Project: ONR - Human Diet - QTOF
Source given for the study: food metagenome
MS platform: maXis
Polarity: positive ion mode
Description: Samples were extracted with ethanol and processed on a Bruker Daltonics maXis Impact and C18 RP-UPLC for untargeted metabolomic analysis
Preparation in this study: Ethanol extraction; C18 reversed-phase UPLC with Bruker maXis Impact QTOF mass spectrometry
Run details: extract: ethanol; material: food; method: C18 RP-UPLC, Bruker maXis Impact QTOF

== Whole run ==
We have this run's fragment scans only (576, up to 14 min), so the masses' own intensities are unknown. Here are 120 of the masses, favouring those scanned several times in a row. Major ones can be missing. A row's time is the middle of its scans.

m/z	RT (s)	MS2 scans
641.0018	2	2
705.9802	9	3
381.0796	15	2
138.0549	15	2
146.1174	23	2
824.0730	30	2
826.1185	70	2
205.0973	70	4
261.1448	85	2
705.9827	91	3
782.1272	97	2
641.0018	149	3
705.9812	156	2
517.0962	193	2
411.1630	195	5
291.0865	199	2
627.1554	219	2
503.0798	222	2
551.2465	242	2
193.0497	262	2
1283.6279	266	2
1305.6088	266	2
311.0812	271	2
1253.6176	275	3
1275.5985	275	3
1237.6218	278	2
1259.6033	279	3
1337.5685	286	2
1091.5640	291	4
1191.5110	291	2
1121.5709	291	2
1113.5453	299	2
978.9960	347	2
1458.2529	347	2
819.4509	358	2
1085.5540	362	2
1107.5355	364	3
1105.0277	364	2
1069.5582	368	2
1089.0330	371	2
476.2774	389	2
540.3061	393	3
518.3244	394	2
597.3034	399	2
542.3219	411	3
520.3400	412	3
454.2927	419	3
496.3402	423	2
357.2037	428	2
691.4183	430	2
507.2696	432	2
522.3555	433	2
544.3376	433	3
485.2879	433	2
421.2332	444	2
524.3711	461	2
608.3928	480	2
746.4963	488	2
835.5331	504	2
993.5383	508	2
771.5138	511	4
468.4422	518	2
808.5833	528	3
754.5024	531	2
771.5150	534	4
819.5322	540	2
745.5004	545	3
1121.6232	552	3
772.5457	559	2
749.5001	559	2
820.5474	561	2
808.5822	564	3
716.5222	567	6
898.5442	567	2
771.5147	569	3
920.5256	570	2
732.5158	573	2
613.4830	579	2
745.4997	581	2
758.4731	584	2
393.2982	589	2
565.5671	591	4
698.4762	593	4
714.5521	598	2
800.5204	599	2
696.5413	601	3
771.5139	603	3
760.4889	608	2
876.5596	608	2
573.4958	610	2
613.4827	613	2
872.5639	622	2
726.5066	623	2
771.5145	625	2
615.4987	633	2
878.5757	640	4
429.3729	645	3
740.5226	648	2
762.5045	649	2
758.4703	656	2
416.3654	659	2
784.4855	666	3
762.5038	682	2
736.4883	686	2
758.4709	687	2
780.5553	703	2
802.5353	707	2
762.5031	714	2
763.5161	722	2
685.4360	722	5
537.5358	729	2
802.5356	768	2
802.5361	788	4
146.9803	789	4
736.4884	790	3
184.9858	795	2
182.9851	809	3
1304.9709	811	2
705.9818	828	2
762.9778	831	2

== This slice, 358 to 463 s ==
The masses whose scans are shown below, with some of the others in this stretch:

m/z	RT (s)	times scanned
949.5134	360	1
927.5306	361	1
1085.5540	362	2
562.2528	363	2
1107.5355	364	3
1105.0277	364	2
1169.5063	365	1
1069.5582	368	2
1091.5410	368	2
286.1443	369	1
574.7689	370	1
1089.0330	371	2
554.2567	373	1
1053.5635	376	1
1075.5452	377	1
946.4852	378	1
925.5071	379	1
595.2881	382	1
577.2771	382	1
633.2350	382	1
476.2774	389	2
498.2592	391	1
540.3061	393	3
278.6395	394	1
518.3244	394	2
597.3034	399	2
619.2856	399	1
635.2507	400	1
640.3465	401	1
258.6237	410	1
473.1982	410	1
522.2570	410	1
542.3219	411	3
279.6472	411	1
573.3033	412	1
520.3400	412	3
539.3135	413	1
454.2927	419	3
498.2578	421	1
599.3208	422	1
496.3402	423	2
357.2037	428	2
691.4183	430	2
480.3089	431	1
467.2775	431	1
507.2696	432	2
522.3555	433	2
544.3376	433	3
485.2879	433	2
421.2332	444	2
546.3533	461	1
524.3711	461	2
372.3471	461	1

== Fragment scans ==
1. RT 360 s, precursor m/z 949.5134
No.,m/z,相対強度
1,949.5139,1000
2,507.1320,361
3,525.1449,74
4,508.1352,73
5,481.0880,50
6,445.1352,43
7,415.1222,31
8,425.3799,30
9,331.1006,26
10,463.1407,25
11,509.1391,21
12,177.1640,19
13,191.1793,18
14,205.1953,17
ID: Tentatively CC1OC(OC2C(OC3C(OC4CCC5(C)C(CCC6(C)C5CC=C5C7CC(C)(C)CC(O)C7(C)CCC56C)C4(C)C)OC(C(=O)O)C(O)C3O)OC(CO)C(O)C2O)C(O)C(O)C1O or a related isomer (C48H78O17, [M+Na]+). Likely class: Organooxygen compounds.
Peaks: 177.1640 = C13H21+; 191.1793 = C14H23+; 205.1953 = C15H25+; 331.1006 = C12H20NaO9+; 415.1222 = C16H24NaO11+; 445.1352 = C19H25O12+; 507.1320 = C18H28NaO15+; 525.1449 = C20H29O16+; 949.5139 = C48H78NaO17+ precursor

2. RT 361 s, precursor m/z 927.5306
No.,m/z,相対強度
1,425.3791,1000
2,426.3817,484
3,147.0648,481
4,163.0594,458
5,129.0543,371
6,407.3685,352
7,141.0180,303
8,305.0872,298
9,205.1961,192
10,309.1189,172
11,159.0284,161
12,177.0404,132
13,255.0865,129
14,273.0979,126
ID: Elutes with scan 1, and together they fit one molecule, C48H78O17, as [M+Na]+ there and [M+H]+ here. That would make the ion C48H79O17+.
Peaks: 129.0543 = C6H9O3+; 141.0180 = C6H5O4+; 147.0648 = C6H11O4+; 159.0284 = C6H7O5+; 163.0594 = C6H11O5+; 177.0404 = C6H9O6+; 205.1961 = C15H25+; 255.0865 = C12H15O6+; 273.0979 = C12H17O7+; 305.0872 = C12H17O9+; 309.1189 = C12H21O9+; 407.3685 = C30H47+; 425.3791 = C30H49O+

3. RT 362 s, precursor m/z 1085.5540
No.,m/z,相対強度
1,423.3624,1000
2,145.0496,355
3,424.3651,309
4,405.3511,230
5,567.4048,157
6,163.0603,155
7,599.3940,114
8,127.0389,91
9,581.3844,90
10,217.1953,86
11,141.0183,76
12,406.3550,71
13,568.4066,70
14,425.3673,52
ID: [M+H]+ of C54H84O22; probably CC1=C(O)C(=O)CC(OC2CC(C)(C)CC3C4=CCC5C6(C)CCC(OC7OC(C(=O)O)C(O)C(O)C7OC7OC(CO)C(O)C(O)C7OC7OC(CO)C(O)C(O)C7O)C(C)(CO)C6CCC5(C)C4(C)CCC23C)O1 or a near isomer. Likely class: Prenol lipids.
Peaks: 127.0389 = C6H7O3+; 141.0183 = C6H5O4+; 145.0496 = C6H9O4+; 163.0603 = C6H11O5+; 217.1953 = C16H25+; 405.3511 = C30H45+; 423.3624 = C30H47O+; 599.3940 = C36H55O7+

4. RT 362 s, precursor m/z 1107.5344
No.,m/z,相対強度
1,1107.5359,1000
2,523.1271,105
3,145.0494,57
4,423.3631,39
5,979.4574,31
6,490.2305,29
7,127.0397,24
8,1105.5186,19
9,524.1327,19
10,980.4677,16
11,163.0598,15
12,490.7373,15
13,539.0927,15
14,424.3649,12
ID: Elutes with scan 3, and the two masses fit one molecule, C54H84O22, as [M+H]+ there and [M+Na]+ here. The ion is then C54H84NaO22+.

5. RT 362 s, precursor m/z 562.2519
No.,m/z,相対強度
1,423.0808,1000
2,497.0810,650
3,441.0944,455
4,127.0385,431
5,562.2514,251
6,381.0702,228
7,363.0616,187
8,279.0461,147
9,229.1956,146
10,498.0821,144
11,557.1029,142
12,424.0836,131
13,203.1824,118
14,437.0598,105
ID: No confident match or formula.

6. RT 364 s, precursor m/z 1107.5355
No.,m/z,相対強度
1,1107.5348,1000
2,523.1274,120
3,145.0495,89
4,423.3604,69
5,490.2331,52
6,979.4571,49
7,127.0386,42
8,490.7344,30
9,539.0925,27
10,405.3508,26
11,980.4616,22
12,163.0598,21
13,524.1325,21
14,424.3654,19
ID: Elutes with scan 3, and together they fit one molecule, C54H84O22, as [M+H]+ there and [M+Na]+ here. That would make the ion C54H84NaO22+.
Peaks: 127.0386 = C6H7O3+; 145.0495 = C6H9O4+; 163.0598 = C6H11O5+; 405.3508 = C30H45+; 423.3604 = C28H48NaO+; 490.2331 = C28H35NaO6+•; 1107.5348 = C54H84NaO22+ precursor

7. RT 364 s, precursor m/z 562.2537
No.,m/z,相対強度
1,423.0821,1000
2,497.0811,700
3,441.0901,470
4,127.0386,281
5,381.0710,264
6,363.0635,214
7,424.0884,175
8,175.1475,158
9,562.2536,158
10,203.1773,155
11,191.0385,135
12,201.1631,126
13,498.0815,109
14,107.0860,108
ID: By mass alone: 127.0386 C6H7O3+, 107.0860 C8H11+.

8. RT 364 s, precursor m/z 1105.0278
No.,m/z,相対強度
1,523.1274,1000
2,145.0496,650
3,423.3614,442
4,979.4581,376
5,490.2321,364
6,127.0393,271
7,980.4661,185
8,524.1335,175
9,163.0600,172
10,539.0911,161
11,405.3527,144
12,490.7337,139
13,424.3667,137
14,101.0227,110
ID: By mass alone: 163.0600 C6H11O5+, 145.0496 C6H9O4+, 127.0393 C6H7O3+.

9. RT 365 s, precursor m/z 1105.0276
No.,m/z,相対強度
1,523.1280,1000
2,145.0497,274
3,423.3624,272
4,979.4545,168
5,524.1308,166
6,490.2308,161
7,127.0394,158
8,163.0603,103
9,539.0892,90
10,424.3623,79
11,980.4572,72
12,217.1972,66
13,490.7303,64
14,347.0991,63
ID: By mass alone: 163.0603 C6H11O5+, 145.0497 C6H9O4+, 127.0394 C6H7O3+.

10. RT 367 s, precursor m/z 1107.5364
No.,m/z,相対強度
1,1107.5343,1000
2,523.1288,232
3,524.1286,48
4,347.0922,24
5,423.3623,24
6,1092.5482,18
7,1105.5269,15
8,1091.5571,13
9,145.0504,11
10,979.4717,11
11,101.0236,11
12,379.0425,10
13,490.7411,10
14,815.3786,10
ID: Comes out with scan 3, and together they fit one molecule, C54H84O22, as [M+H]+ there and [M+Na]+ here. That would make the ion C54H84NaO22+.

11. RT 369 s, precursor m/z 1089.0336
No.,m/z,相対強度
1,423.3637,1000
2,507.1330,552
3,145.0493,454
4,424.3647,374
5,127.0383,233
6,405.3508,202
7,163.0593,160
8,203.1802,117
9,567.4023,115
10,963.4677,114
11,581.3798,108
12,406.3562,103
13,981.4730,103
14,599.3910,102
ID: By mass alone: 145.0493 C6H9O4+.

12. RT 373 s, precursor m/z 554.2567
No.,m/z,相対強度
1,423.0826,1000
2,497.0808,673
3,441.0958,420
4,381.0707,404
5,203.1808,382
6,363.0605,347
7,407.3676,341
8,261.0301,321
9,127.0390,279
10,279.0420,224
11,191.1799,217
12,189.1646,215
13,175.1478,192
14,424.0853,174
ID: By mass alone: 127.0390 C6H7O3+.

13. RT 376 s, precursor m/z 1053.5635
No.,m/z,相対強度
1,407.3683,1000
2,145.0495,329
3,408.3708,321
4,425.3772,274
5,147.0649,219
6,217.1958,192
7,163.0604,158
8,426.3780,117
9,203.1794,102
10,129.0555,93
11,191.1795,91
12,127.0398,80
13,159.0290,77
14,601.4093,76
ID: Tentatively CC1OC(OC2C(OC3C(OC4CCC5(C)C(CCC6(C)C5CC=C5C7CC(C)(C)CC(O)C7(C)CCC56C)C4(C)C)OC(C(=O)O)C(O)C3O)OC(CO)C(O)C2OC2OC(CO)C(O)C(O)C2O)C(O)C(O)C1O or a related isomer (C54H88O22, [M+H-2H2O]+).
Peaks: 127.0398 = C6H7O3+; 129.0555 = C6H9O3+; 145.0495 = C6H9O4+; 147.0649 = C6H11O4+; 159.0290 = C6H7O5+; 163.0604 = C6H11O5+; 191.1795 = C14H23+; 203.1794 = C15H23+; 217.1958 = C16H25+; 407.3683 = C30H47+; 425.3772 = C30H49O+; 601.4093 = C36H57O7+
Structure candidates for C54H88O22 [M+H-2H2O]+, most likely first: CC1OC(OC2C(OC3C(OC4CCC5(C)C(CCC6(C)C5CC=C5C7CC(C)(C)CC(O)C7(C)CCC56C)C4(C)C)OC(C(=O)O)C(O)C3O)OC(CO)C(O)C2OC2OC(CO)C(O)C(O)C2O)C(O)C(O)C1O 0.08; CC1OC(OC2C(OC3C(OC4CCC5(C)C(CCC6(C)C5CC=C5C7CC(C)(C)CC(OC8OC(CO)C(O)C(O)C8O)C7(C)CCC56C)C4(C)C)OC(C(=O)O)C(O)C3O)OC(CO)C(O)C2O)C(O)C(O)C1O 0.05; something else 0.87

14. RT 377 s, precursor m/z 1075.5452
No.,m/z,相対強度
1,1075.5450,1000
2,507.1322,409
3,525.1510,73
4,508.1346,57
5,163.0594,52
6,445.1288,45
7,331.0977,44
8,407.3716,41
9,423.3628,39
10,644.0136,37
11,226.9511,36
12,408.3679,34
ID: Tentative composition C54H84NaO20+. Another ion of the same compound would help confirm this.
Peaks: 163.0594 = C6H11O5+; 331.0977 = C21H15O4+; 423.3628 = C30H47O+; 445.1288 = C26H21O7+; 507.1322 = C18H28NaO15+; 1075.5450 = C54H84NaO20+ precursor

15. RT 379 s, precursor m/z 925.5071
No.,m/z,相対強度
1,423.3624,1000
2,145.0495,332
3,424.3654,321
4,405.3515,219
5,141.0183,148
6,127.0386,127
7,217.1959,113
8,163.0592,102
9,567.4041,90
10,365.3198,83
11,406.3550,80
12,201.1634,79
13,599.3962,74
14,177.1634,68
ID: By mass alone: 145.0495 C6H9O4+, 141.0183 C6H5O4+.

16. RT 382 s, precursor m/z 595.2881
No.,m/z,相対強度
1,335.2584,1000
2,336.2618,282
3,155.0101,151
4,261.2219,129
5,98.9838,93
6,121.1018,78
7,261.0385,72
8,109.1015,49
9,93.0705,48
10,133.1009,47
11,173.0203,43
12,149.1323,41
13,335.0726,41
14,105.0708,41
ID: Likely the lipid LPI 18:3 (C27H47O12P, [M+H]+).
Peaks: 93.0705 = C7H9+; 98.9838 = H4O4P+; 105.0708 = C8H9+; 109.1015 = C8H13+; 121.1018 = C9H13+; 133.1009 = C10H13+; 149.1323 = C11H17+; 155.0101 = C3H8O5P+; 173.0203 = C3H10O6P+; 261.0385 = C13H9O6+; 261.2219 = C18H29O+; 335.2584 = C21H35O3+

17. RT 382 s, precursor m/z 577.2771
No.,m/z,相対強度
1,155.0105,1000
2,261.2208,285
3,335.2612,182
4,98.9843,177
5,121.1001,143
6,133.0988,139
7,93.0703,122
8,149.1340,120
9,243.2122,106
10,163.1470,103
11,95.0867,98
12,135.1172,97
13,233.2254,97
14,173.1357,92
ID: Elutes with scan 16, and together they fit one molecule, C27H47O12P, as [M+H]+ there and [M+H-H2O]+ here. That would make the ion C27H46O11P+.
Peaks: 93.0703 = C7H9+; 98.9843 = H4O4P+; 135.1172 = C10H15+; 155.0105 = C3H8O5P+; 261.2208 = C18H29O+

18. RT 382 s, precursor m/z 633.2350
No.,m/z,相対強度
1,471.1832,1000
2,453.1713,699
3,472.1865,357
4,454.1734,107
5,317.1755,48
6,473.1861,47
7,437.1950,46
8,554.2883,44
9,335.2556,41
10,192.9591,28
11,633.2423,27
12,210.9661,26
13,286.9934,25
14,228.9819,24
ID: Mass differences fit C6H10O5 to 471.1832, C6H12O6 to 453.1713.

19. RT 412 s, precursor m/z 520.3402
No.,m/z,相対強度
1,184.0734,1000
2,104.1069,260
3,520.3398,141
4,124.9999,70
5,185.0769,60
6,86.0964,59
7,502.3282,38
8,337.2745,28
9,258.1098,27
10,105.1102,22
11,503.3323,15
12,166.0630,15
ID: lysophosphatidylcholine; LPC 18:2; C26H50NO7P; [M+H]+. Double-bond position and branching are not determined.
Peaks: 86.0964 = C5H12N+; 104.1069 = C5H14NO+; 124.9999 = C2H6O4P+; 184.0734 = C5H15NO4P+; 520.3398 = C26H51NO7P+ precursor

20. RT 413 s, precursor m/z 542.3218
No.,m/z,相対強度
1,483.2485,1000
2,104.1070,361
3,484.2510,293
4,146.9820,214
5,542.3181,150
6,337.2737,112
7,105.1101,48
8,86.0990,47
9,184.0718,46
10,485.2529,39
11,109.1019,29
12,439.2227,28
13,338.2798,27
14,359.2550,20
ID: Comes out with scan 19, and the two masses fit one molecule, C26H50NO7P, as [M+H]+ there and [M+Na]+ here. That would make the ion C26H50NNaO7P+.
Peaks: 104.1070 = C5H14NO+; 146.9820 = C2H5NaO4P+; 337.2737 = C21H37O3+; 483.2485 = C23H41NaO7P+ (C3H9N lost); 542.3181 = C26H50NNaO7P+ precursor

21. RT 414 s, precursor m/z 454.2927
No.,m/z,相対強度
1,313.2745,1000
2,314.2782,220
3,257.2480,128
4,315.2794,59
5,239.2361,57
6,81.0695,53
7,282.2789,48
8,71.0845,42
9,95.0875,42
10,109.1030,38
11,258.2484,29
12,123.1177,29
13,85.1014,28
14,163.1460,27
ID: Fragments are those of a lysophosphatidylethanolamine. Mass fits LPE 16:0, C21H44NO7P, as [M+H]+.
Peaks: 81.0695 = C6H9+; 257.2480 = C16H33O2+; 282.2789 = C18H36NO+; 313.2745 = C19H37O3+

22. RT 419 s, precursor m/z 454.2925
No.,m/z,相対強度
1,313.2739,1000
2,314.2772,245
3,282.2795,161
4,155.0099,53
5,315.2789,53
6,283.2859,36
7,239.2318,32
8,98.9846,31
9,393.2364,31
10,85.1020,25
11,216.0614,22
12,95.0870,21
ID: Fragments are those of a lysophosphatidylethanolamine. Mass fits LPE 16:0, C21H44NO7P, as [M+H]+. Branching and the place of the chain on the backbone are not determined.
Peaks: 155.0099 = C3H8O5P+; 282.2795 = C18H36NO+; 313.2739 = C19H37O3+

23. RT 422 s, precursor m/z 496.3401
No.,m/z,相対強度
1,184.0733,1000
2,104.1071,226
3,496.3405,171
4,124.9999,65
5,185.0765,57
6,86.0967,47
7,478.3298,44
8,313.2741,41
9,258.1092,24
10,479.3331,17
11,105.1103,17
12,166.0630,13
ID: Fragments are those of a lysophosphatidylcholine. Mass fits LPC 16:0, C24H50NO7P, as [M+H]+.
Peaks: 86.0967 = C5H12N+; 104.1071 = C5H14NO+; 124.9999 = C2H6O4P+; 184.0733 = C5H15NO4P+; 313.2741 = C19H37O3+; 478.3298 = C24H49NO6P+ (H2O lost); 496.3405 = C24H51NO7P+ precursor

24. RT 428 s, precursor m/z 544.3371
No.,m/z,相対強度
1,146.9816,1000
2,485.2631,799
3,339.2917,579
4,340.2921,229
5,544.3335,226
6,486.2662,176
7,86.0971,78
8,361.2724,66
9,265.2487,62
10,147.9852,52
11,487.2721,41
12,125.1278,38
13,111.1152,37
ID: C26H52NNaO7P+; most likely C26H52NO7P as [M+Na]+. No structure assigned. Likely class: Glycerophospholipids.
Peaks: 86.0971 = C5H12N+; 146.9816 = C2H5NaO4P+; 339.2917 = C24H37N+•; 361.2724 = C21H38NaO3+; 485.2631 = C23H43NaO7P+ (C3H9N lost); 544.3335 = C26H52NNaO7P+ precursor

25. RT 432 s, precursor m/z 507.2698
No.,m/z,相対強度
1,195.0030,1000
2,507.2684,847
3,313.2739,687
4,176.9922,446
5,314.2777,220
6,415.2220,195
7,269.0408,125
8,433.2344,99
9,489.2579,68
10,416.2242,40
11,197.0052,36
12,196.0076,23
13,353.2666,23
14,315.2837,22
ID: Lipid LPG 16:0 (C22H45O9P, [M+Na]+); chains and positions are not fixed.
Peaks: 176.9922 = C3H7NaO5P+; 195.0030 = C3H9NaO6P+; 269.0408 = C6H15NaO8P+; 313.2739 = C19H37O3+; 415.2220 = C19H37NaO6P+ (C3H8O3 lost); 433.2344 = C21H38O7P+; 489.2579 = C22H43NaO8P+ (H2O lost); 507.2684 = C22H45NaO9P+ precursor

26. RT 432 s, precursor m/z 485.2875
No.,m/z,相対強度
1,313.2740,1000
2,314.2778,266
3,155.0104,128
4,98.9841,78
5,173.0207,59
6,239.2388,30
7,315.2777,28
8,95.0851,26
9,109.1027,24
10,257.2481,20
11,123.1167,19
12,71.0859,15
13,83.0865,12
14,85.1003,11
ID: Comes out with scan 25, and the two masses fit one molecule, C22H45O9P, as [M+Na]+ there and [M+H]+ here. C22H45O9P, seen as [M+H]+: LPG 16:0.
Peaks: 155.0104 = C3H8O5P+; 173.0207 = C3H10O6P+; 257.2481 = C16H33O2+; 313.2740 = C19H37O3+

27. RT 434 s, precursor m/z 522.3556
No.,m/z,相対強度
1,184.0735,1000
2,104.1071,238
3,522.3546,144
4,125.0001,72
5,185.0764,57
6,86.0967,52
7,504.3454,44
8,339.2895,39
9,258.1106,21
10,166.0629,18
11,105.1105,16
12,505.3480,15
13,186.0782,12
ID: Elutes with scan 24, and the two masses fit one molecule, C26H52NO7P, as [M+Na]+ there and [M+H]+ here. Level 3: LPC 18:1 | C26H52NO7P | [M+H]+. Double-bond position and branching are not determined.
Peaks: 86.0967 = C5H12N+; 104.1071 = C5H14NO+; 125.0001 = C2H6O4P+; 184.0735 = C5H15NO4P+; 504.3454 = C26H51NO6P+ (H2O lost); 522.3546 = C26H53NO7P+ precursor

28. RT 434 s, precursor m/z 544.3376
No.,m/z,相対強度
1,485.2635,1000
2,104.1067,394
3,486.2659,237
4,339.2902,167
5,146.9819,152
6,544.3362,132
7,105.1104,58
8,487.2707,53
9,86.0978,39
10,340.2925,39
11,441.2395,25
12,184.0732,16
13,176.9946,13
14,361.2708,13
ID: Appears at about the same time as scan 27, and the two masses fit one molecule, C26H52NO7P, as [M+H]+ there and [M+Na]+ here. Level 3: C26H52NO7P | [M+Na]+ | LPC 18:1 or isomer. Class: lysophosphatidylcholine.
Peaks: 104.1067 = C5H14NO+; 146.9819 = C2H5NaO4P+; 339.2902 = C21H39O3+; 485.2635 = C23H43NaO7P+ (C3H9N lost); 544.3362 = C26H52NNaO7P+ precursor

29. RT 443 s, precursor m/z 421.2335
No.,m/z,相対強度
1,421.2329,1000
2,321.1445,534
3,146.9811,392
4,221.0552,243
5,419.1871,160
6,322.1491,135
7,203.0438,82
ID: C18H39NaO7P+; most likely C18H39O7P as [M+Na]+. No structure assigned. Likely class: Organic phosphoric acids and derivatives.
Peaks: 146.9811 = C2H5NaO4P+; 203.0438 = C6H13NaO4P+; 221.0552 = C6H15NaO5P+; 321.1445 = C12H27NaO6P+; 421.2329 = C18H39NaO7P+ precursor
Structure candidates for C18H39O7P [M+Na]+, most likely first: Tri(butoxyethyl)phosphate, CCCCOCCOP(=O)(OCCOCCCC)OCCOCCCC 0.17; something else 0.83

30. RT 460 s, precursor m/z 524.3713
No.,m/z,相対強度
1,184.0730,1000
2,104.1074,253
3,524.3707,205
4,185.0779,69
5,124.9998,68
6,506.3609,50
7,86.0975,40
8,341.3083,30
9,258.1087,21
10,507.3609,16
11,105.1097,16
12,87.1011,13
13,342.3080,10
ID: LPC 18:0, C26H54NO7P, [M+H]+; lysophosphatidylcholine by its class-specific fragments.
Peaks: 104.1074 = C5H14NO+; 124.9998 = C2H6O4P+; 184.0730 = C5H15NO4P+; 506.3609 = C26H53NO6P+ (H2O lost); 524.3707 = C26H55NO7P+ precursor

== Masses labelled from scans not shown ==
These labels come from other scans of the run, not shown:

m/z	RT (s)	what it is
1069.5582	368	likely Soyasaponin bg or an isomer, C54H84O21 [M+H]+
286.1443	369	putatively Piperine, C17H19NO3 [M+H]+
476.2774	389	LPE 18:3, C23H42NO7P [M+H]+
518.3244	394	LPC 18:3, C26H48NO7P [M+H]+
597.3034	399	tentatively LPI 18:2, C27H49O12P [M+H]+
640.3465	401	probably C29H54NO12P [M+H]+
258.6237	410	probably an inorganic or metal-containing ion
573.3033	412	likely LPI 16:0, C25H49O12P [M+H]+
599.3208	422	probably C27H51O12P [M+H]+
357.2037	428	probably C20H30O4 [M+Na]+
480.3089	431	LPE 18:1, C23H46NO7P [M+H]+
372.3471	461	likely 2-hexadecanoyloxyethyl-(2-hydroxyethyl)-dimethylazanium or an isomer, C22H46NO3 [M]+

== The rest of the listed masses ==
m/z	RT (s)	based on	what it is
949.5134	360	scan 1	tentatively CC1OC(OC2C(OC3C(OC4CCC5(C)C(CCC6(C)C5CC=C5C7CC(C)(C)CC(O)C7(C)CCC56C)C4(C)C)OC(C(=O)O)C(O)C3O)OC(CO)C(O)C2O)C(O)C(O)C1O or an isomer, C48H78O17 [M+Na]+
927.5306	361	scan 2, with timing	probably [M+H]+ of the molecule that gives 949.5134 (C48H78O17)
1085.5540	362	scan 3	likely CC1=C(O)C(=O)CC(OC2CC(C)(C)CC3C4=CCC5C6(C)CCC(OC7OC(C(=O)O)C(O)C(O)C7OC7OC(CO)C(O)C(O)C7OC7OC(CO)C(O)C(O)C7O)C(C)(CO)C6CCC5(C)C4(C)CCC23C)O1 or an isomer, C54H84O22 [M+H]+
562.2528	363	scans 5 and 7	unassigned
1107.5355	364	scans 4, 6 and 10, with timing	probably [M+Na]+ of the molecule that gives 1085.5540 (C54H84O22)
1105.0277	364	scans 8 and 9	unassigned
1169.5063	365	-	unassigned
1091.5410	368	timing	probably [M+Na]+ of the molecule that gives 1069.5582 (likely Soyasaponin bg or an isomer)
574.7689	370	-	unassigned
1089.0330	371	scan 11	unassigned
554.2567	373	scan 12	unassigned
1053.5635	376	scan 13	tentatively CC1OC(OC2C(OC3C(OC4CCC5(C)C(CCC6(C)C5CC=C5C7CC(C)(C)CC(O)C7(C)CCC56C)C4(C)C)OC(C(=O)O)C(O)C3O)OC(CO)C(O)C2OC2OC(CO)C(O)C(O)C2O)C(O)C(O)C1O or an isomer, C54H88O22 [M+H-2H2O]+
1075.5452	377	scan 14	tentatively C54H84NaO20+
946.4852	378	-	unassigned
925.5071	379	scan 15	unassigned
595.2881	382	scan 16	likely LPI 18:3, C27H47O12P [M+H]+
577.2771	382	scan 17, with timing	probably [M+H-H2O]+ of the molecule that gives 595.2881 (likely LPI 18:3)
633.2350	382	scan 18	unassigned
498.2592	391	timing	probably [M+Na]+ of the molecule that gives 476.2774 (LPE 18:3)
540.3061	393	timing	probably [M+Na]+ of the molecule that gives 518.3244 (LPC 18:3)
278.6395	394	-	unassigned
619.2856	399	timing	probably [M+Na]+ of the molecule that gives 597.3034 (tentatively LPI 18:2)
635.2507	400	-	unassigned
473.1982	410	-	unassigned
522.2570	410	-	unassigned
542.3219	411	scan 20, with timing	probably [M+Na]+ of the molecule that gives 520.3400 (LPC 18:2)
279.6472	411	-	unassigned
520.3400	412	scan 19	LPC 18:2, C26H50NO7P [M+H]+
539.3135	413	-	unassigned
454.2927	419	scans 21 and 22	LPE 16:0, C21H44NO7P [M+H]+
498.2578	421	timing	probably [M+2Na-H]+ of the molecule that gives 454.2927 (LPE 16:0)
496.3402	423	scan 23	LPC 16:0, C24H50NO7P [M+H]+
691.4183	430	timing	probably [2M+Na]+ of the molecule that gives 357.2037 (C20H30O4)
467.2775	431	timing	probably [M+H-H2O]+ of the molecule that gives 485.2879 (putatively LPG 16:0)
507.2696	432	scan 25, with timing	probably [M+Na]+ of the molecule that gives 485.2879 (putatively LPG 16:0)
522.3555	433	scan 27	LPC 18:1, C26H52NO7P [M+H]+
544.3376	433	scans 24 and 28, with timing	probably [M+Na]+ of the molecule that gives 522.3555 (LPC 18:1)
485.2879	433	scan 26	putatively LPG 16:0, C22H45O9P [M+H]+
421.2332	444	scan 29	probably C18H39O7P [M+Na]+
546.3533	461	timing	probably [M+Na]+ of the molecule that gives 524.3711 (LPC 18:0)
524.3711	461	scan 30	LPC 18:0, C26H54NO7P [M+H]+

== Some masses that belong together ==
- At 360 s, 2 masses probably come from one molecule, tentatively CC1OC(OC2C(OC3C(OC4CCC5(C)C(CCC6(C)C5CC=C5C7CC(C)(C)CC(O)C7(C)CCC56C)C4(C)C)OC(C(=O)O)C(O)C3O)OC(CO)C(O)C2O)C(O)C(O)C1O or an isomer (C48H78O17): 949.5134 [M+Na]+ and 927.5306 [M+H]+.
- At 362 s, 2 masses probably come from one molecule, likely CC1=C(O)C(=O)CC(OC2CC(C)(C)CC3C4=CCC5C6(C)CCC(OC7OC(C(=O)O)C(O)C(O)C7OC7OC(CO)C(O)C(O)C7OC7OC(CO)C(O)C(O)C7O)C(C)(CO)C6CCC5(C)C4(C)CCC23C)O1 or an isomer (C54H84O22): 1085.5540 [M+H]+ and 1107.5355 [M+Na]+.
- At 368 s, 2 masses probably come from one molecule, likely Soyasaponin bg or an isomer (C54H84O21): 1069.5582 [M+H]+ and 1091.5410 [M+Na]+.
- At 382 s, 2 masses probably come from one molecule, likely LPI 18:3 (C27H47O12P): 595.2881 [M+H]+ and 577.2771 [M+H-H2O]+.
- At 389 s, 2 masses probably come from one molecule, LPE 18:3 (C23H42NO7P): 476.2774 [M+H]+ and 498.2592 [M+Na]+.
- At 394 s, 2 masses probably come from one molecule, LPC 18:3 (C26H48NO7P): 518.3244 [M+H]+ and 540.3061 [M+Na]+.
- At 399 s, 2 masses probably come from one molecule, tentatively LPI 18:2 (C27H49O12P): 597.3034 [M+H]+ and 619.2856 [M+Na]+.
- At 412 s, 2 masses probably come from one molecule, LPC 18:2 (C26H50NO7P): 520.3400 [M+H]+ and 542.3219 [M+Na]+.
- At 419 s, 2 masses probably come from one molecule, LPE 16:0 (C21H44NO7P): 454.2927 [M+H]+ and 498.2578 [M+2Na-H]+.
- At 428 s, 2 masses probably come from one molecule, C20H30O4: 357.2037 [M+Na]+ and 691.4183 [2M+Na]+.
- At 433 s, 2 masses probably come from one molecule, LPC 18:1 (C26H52NO7P): 522.3555 [M+H]+ and 544.3376 [M+Na]+.
- At 433 s, 3 masses probably come from one molecule, putatively LPG 16:0 (C22H45O9P): 485.2879 [M+H]+, 507.2696 [M+Na]+ and 467.2775 [M+H-H2O]+.
- At 461 s, 2 masses probably come from one molecule, LPC 18:0 (C26H54NO7P): 524.3711 [M+H]+ and 546.3533 [M+Na]+.